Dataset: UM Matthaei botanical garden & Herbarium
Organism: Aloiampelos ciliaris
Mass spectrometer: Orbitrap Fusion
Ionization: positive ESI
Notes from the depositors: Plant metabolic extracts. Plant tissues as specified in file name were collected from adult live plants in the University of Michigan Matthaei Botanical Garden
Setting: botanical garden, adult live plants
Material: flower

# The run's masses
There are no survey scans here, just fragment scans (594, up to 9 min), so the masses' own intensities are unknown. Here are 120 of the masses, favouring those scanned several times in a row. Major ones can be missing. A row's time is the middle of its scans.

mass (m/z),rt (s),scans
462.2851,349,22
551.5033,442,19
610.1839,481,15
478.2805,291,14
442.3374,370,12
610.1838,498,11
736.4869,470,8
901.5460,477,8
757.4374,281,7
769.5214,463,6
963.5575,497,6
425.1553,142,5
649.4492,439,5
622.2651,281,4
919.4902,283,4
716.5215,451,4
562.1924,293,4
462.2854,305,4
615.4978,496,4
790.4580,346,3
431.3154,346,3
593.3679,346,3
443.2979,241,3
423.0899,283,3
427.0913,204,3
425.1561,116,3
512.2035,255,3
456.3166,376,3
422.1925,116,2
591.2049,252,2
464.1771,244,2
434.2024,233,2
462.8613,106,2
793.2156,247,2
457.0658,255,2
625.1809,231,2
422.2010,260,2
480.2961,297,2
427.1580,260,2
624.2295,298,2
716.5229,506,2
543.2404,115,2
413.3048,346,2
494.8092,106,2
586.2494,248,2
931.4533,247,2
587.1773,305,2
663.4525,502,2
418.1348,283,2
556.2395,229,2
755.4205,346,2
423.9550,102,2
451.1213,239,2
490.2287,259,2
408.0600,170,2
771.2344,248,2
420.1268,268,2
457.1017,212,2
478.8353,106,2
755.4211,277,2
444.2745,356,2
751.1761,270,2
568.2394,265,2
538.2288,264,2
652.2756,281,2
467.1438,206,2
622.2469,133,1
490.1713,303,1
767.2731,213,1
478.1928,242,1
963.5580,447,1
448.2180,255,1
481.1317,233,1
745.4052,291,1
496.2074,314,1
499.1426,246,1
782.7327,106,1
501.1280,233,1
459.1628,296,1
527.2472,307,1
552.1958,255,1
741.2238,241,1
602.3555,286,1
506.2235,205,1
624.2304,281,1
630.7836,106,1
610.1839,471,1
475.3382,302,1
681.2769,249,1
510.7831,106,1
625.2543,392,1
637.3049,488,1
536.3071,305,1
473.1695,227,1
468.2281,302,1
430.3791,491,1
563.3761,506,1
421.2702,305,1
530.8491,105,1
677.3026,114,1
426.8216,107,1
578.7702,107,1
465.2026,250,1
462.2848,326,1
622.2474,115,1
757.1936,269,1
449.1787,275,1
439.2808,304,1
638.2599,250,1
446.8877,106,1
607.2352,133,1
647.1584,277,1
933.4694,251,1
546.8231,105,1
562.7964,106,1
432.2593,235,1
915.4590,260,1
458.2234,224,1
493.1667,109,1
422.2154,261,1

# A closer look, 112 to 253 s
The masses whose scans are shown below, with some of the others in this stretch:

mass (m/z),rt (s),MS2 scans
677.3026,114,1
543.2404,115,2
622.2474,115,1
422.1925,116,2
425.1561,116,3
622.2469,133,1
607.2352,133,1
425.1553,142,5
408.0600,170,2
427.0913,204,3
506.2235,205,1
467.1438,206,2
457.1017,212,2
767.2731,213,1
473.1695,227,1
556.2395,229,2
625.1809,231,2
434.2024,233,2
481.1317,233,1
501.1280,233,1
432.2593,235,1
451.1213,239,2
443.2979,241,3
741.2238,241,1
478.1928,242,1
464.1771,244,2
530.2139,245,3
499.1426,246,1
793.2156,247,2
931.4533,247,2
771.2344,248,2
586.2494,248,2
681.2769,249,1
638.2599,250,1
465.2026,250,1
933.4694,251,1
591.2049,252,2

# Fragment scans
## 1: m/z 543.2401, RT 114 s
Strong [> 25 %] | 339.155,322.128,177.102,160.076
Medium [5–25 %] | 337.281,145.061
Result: Best ion formula, uncertain: C21H39N2O14+. Another ion of the same compound would help confirm this. Estimated probability 0.59.
Annotated peaks: 177.102 C10H13N2O+ | 160.076 C10H10NO+ | 145.061 C5H9N2O3+

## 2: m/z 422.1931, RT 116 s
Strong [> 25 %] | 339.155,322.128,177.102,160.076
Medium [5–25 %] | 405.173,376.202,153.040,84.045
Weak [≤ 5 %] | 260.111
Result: Best ion formula, uncertain: C20H28N3O7+. Estimated probability 0.73.
Annotated peaks: 339.155 C16H23N2O6+ | 322.128 C16H20NO6+ | 177.102 C10H13N2O+ | 160.076 C10H10NO+ | 153.040 C4H9O6+ | 84.045 C4H6NO+

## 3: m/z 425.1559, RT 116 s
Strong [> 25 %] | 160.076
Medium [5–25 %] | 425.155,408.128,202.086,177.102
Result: The ion is C19H25N2O9+. Estimated probability 0.96.
Annotated peaks: 425.155 C19H25N2O9+ (precursor) | 408.128 C19H22NO9+ | 202.086 C12H12NO2+ | 177.102 C10H13N2O+ | 160.076 C10H10NO+

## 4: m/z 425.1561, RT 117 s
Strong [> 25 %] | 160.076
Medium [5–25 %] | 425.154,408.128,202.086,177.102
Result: Likely formula C19H24N2O9 ([M+H]+, ion C19H25N2O9+). Estimated probability 0.96.
Annotated peaks: 425.154 C19H25N2O9+ (precursor) | 408.128 C19H22NO9+ | 202.086 C12H12NO2+ | 177.102 C10H13N2O+ | 160.076 C10H10NO+

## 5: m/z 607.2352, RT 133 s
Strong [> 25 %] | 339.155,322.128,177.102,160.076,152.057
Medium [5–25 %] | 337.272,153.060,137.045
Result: The ion is C28H40NaO13+. A better scan would help confirm this. Much of the strong signal is not assigned to this ion.

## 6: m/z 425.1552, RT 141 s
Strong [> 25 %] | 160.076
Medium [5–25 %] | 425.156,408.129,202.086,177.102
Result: The ion is C19H25N2O9+. Estimated probability 0.96.
Annotated peaks: 425.156 C19H25N2O9+ (precursor) | 408.129 C19H22NO9+ | 202.086 C12H12NO2+ | 177.102 C10H13N2O+ | 160.076 C10H10NO+

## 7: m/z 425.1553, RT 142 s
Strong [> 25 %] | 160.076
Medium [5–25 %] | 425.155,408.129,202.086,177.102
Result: The ion is C19H25N2O9+. Estimated probability 0.96.
Annotated peaks: 425.155 C19H25N2O9+ (precursor) | 408.129 C19H22NO9+ | 202.086 C12H12NO2+ | 177.102 C10H13N2O+ | 160.076 C10H10NO+

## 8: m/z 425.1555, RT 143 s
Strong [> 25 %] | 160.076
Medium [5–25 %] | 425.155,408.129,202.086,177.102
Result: The ion is C19H25N2O9+. Estimated probability 0.96.
Annotated peaks: 425.155 C19H25N2O9+ (precursor) | 408.129 C19H22NO9+ | 202.086 C12H12NO2+ | 177.102 C10H13N2O+ | 160.076 C10H10NO+

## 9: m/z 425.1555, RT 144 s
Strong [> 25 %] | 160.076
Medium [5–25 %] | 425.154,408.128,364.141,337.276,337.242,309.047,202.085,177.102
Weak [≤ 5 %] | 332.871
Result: Likely formula C19H24N2O9 ([M+H]+, ion C19H25N2O9+). Estimated probability 0.93.
Annotated peaks: 425.154 C19H25N2O9+ (precursor) | 408.128 C19H22NO9+ | 364.141 C18H22NO7+ | 202.085 C12H12NO2+ | 177.102 C10H13N2O+ | 160.076 C10H10NO+

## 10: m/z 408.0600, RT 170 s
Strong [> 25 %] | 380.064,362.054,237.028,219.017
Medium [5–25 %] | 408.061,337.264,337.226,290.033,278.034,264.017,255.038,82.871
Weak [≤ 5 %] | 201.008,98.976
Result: Precursor loses CO to 380.064, CH2O2 to 362.054. Ranked ion formulas (unconfirmed): C14H18NO11S+, score 0.53. Assuming C14H18NO11S+: fragment formulas: 380.064 C13H18NO10S+, 362.054 C13H16NO9S+, 290.033 C10H12NO7S+, 278.034 C9H12NO7S+, 264.017 C8H10NO7S+, 219.017 C4H11O8S+, 98.976 H3O4S+.

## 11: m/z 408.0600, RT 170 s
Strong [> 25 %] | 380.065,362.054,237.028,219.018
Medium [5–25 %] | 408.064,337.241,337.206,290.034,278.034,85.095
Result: The ion is best explained as C14H18NO11S+.
Annotated peaks: 408.064 C14H18NO11S+ (precursor) | 380.065 C13H18NO10S+ | 362.054 C13H16NO9S+ | 290.034 C10H12NO7S+ | 278.034 C9H12NO7S+ | 237.028 C10H7NO6+• | 219.018 C4H11O8S+

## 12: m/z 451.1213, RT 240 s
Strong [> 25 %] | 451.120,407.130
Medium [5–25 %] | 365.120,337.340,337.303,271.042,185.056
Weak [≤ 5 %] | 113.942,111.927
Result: Likely formula C19H24O11 ([M+Na]+, ion C19H24NaO11+). Estimated probability 0.94.
Chance of each structure for C19H24O11 [M+Na]+: COc1cc(C=CCO)ccc1OC1OC(COC(=O)CC(=O)O)C(O)C(O)C1O (in silico): 0.13 | other: 0.87
Annotated peaks: 451.120 C19H24NaO11+ (precursor) | 407.130 C18H24NaO9+ | 365.120 C16H22NaO8+ | 271.042 C9H12NaO8+

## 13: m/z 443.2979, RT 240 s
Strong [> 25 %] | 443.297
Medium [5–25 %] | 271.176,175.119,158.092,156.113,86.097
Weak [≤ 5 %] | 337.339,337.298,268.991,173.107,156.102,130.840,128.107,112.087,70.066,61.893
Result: Likely formula C20H38N6O5 ([M+H]+, ion C20H39N6O5+). Estimated probability 0.95.
Annotated peaks: 443.297 C20H39N6O5+ (precursor) | 271.176 C12H23N4O3+ | 175.119 C6H15N4O2+ | 173.107 C11H13N2+ | 158.092 C6H12N3O2+ | 156.113 C7H14N3O+ | 156.102 C8H14NO2+ | 128.107 C7H14NO+ | 112.087 C5H10N3+ | 86.097 C5H12N+ | 70.066 C4H8N+

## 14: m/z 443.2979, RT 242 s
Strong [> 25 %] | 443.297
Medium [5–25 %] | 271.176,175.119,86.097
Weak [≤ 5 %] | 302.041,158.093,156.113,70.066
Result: Likely formula C20H38N6O5 ([M+H]+, ion C20H39N6O5+). Estimated probability 0.99.
Chance of each structure for C20H38N6O5 [M+H]+: Leupeptin acid, CC(=O)NC(CC(C)C)C(=O)NC(CC(C)C)C(=O)NC(CCCN=C(N)N)C(=O)O: 0.10 | other: 0.90
Annotated peaks: 443.297 C20H39N6O5+ (precursor) | 271.176 C12H23N4O3+ | 175.119 C6H15N4O2+ | 158.093 C6H12N3O2+ | 156.113 C7H14N3O+ | 86.097 C5H12N+ | 70.066 C4H8N+

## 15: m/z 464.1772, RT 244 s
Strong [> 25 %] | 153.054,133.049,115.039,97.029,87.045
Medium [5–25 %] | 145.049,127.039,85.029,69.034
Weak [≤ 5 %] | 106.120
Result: Level 3: C19H26O12 | [M+NH4]+ | Gaultherin or isomer | COC(=O)c1ccccc1OC1OC(COC2OCC(O)C(O)C2O)C(O)C(O)C1O. Class: Organic oxygen compounds > Organooxygen compounds.
Annotated peaks: 153.054 C8H9O3+ | 145.049 C6H9O4+ | 133.049 C5H9O4+ | 127.039 C6H7O3+ | 115.039 C5H7O3+ | 97.029 C5H5O2+ | 87.045 C4H7O2+ | 85.029 C4H5O2+ | 69.034 C4H5O+

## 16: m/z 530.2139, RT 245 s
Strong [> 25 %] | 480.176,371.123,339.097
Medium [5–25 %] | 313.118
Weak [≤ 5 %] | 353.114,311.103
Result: Best ion formula, uncertain: C29H33NNaO7+. Another ion of the same compound would help confirm this.

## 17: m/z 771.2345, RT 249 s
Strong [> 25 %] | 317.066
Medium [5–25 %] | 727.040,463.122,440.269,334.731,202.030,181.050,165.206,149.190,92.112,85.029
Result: The ion is C34H43O20+. Estimated probability 1.00. Class: Flavonoids.
Annotated peaks: 463.122 C22H23O11+ | 317.066 C16H13O7+ | 181.050 C9H9O4+ | 85.029 C4H5O2+

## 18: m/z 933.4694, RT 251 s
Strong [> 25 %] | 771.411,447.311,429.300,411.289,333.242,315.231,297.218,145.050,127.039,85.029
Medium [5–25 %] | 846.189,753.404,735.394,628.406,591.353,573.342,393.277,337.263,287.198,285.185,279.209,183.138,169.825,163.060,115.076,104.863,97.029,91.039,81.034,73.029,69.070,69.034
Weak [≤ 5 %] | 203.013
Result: Likely formula C45H72O20 ([M+H]+, ion C45H73O20+). Estimated probability 0.94. Class: Steroids and steroid derivatives.
Annotated peaks: 753.404 C39H61O14+ | 735.394 C39H59O13+ | 591.353 C33H51O9+ | 573.342 C33H49O8+ | 447.311 C27H43O5+ | 429.300 C27H41O4+ | 411.289 C27H39O3+ | 333.242 C21H33O3+ | 315.231 C21H31O2+ | 285.185 C19H25O2+ | 183.138 C11H19O2+ | 163.060 C6H11O5+ | 145.050 C6H9O4+ | 127.039 C6H7O3+ | 115.076 C6H11O2+ | 97.029 C5H5O2+ | 91.039 C3H7O3+ | 85.029 C4H5O2+ | 81.034 C5H5O+ | 73.029 C3H5O2+ | 69.070 C5H9+ | 69.034 C4H5O+

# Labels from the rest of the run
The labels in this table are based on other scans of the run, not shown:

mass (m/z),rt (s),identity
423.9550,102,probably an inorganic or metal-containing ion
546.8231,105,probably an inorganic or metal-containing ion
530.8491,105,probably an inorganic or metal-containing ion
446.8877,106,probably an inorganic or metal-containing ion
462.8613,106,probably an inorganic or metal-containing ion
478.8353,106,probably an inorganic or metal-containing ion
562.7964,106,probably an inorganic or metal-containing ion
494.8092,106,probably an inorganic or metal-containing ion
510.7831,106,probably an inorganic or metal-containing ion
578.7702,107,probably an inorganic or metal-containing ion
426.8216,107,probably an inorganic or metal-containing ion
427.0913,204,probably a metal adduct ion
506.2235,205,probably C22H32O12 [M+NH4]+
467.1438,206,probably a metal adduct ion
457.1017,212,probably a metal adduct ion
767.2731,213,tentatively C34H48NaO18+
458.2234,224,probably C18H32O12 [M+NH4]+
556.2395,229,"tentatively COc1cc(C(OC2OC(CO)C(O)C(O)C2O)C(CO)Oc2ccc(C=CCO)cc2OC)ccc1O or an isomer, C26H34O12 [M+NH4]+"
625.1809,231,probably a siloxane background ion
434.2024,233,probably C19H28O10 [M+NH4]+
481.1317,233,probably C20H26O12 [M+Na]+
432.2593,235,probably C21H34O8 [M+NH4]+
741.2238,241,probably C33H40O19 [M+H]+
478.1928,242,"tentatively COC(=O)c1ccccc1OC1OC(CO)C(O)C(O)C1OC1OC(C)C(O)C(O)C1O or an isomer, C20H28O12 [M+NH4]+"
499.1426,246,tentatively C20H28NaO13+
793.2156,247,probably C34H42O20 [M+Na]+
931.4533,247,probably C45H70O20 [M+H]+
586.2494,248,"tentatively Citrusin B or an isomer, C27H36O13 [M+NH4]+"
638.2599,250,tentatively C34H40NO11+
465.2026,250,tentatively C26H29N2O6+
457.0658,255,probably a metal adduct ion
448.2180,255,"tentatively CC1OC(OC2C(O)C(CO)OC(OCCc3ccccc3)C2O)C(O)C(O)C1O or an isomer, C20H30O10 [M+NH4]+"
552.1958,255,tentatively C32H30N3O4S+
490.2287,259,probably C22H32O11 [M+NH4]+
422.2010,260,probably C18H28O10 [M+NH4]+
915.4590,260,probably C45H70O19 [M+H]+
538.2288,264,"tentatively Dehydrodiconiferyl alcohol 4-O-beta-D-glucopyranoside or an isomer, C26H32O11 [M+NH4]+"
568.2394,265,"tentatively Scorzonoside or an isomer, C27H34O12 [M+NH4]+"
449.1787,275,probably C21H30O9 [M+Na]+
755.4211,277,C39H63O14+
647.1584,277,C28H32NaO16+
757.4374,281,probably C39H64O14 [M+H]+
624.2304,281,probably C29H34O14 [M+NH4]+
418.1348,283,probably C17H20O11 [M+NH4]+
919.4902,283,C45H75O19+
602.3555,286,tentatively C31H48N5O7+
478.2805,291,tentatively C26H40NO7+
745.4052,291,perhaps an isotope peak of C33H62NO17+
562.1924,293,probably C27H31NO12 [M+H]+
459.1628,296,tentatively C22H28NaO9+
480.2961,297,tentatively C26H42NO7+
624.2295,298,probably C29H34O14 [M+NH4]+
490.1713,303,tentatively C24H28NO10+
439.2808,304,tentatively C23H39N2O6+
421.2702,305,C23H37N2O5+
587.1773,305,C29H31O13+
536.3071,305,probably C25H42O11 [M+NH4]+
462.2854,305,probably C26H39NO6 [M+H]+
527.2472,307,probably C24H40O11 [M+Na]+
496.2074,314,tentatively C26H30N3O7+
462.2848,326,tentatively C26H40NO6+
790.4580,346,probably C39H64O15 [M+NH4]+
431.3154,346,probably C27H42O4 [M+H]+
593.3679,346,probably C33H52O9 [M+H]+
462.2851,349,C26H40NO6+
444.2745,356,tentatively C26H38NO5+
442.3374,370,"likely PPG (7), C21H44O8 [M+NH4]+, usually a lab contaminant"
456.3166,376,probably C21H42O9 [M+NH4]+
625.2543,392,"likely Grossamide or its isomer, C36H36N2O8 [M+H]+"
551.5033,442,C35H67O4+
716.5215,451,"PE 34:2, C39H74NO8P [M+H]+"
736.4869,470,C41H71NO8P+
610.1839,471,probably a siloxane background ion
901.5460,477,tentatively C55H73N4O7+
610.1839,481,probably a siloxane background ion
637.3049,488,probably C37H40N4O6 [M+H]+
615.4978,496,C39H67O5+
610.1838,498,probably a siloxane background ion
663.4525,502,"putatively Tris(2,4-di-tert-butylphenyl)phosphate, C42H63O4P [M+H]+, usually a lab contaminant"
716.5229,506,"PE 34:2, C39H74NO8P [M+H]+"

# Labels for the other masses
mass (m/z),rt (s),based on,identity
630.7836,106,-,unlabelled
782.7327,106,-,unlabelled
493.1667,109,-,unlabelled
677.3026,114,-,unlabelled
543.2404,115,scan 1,tentatively C21H39N2O14+
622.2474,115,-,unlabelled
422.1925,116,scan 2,tentatively C20H28N3O7+
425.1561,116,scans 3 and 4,probably C19H24N2O9 [M+H]+
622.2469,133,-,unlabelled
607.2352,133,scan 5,probably C28H40NaO13+ (the spectrum may be mixed)
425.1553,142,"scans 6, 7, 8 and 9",probably C19H24N2O9 [M+H]+
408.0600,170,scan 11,C14H18NO11S+
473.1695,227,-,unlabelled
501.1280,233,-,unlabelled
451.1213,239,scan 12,probably C19H24O11 [M+Na]+
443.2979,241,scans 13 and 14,probably C20H38N6O5 [M+H]+
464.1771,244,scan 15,"tentatively Gaultherin or an isomer, C19H26O12 [M+NH4]+"
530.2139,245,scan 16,tentatively C29H33NNaO7+
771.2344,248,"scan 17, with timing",probably [M+H]+ of the molecule that gives 793.2156 (C34H42O20)
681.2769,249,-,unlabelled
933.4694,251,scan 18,probably C45H72O20 [M+H]+
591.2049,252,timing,probably [M+Na]+ of the molecule that gives 586.2494 (tentatively Citrusin B or an isomer)
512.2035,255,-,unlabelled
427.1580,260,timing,probably [M+Na]+ of the molecule that gives 422.2010 (C18H28O10)
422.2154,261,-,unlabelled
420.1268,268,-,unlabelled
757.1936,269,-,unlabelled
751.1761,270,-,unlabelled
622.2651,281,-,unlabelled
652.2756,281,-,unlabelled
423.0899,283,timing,probably [M+Na]+ of the molecule that gives 418.1348 (C17H20O11)
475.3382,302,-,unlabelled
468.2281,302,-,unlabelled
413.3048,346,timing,probably [M+H-H2O]+ of the molecule that gives 431.3154 (C27H42O4)
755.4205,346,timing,probably [M+H-H2O]+ of the molecule that gives 790.4580 (C39H64O15)
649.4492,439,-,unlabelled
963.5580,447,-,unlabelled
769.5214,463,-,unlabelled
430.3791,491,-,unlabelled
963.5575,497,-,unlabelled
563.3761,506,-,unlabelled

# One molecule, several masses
- At 247 s, 2 masses probably come from one molecule, C34H42O20: 793.2156 [M+Na]+ and 771.2344 [M+H]+.
- At 248 s, 2 masses probably come from one molecule, tentatively Citrusin B or an isomer (C27H36O13): 586.2494 [M+NH4]+ and 591.2049 [M+Na]+.
- At 260 s, 2 masses probably come from one molecule, C18H28O10: 422.2010 [M+NH4]+ and 427.1580 [M+Na]+.
- At 283 s, 2 masses probably come from one molecule, C17H20O11: 418.1348 [M+NH4]+ and 423.0899 [M+Na]+.
- At 346 s, 2 masses probably come from one molecule, C39H64O15: 790.4580 [M+NH4]+ and 755.4205 [M+H-H2O]+.
- At 346 s, 2 masses probably come from one molecule, C27H42O4: 431.3154 [M+H]+ and 413.3048 [M+H-H2O]+.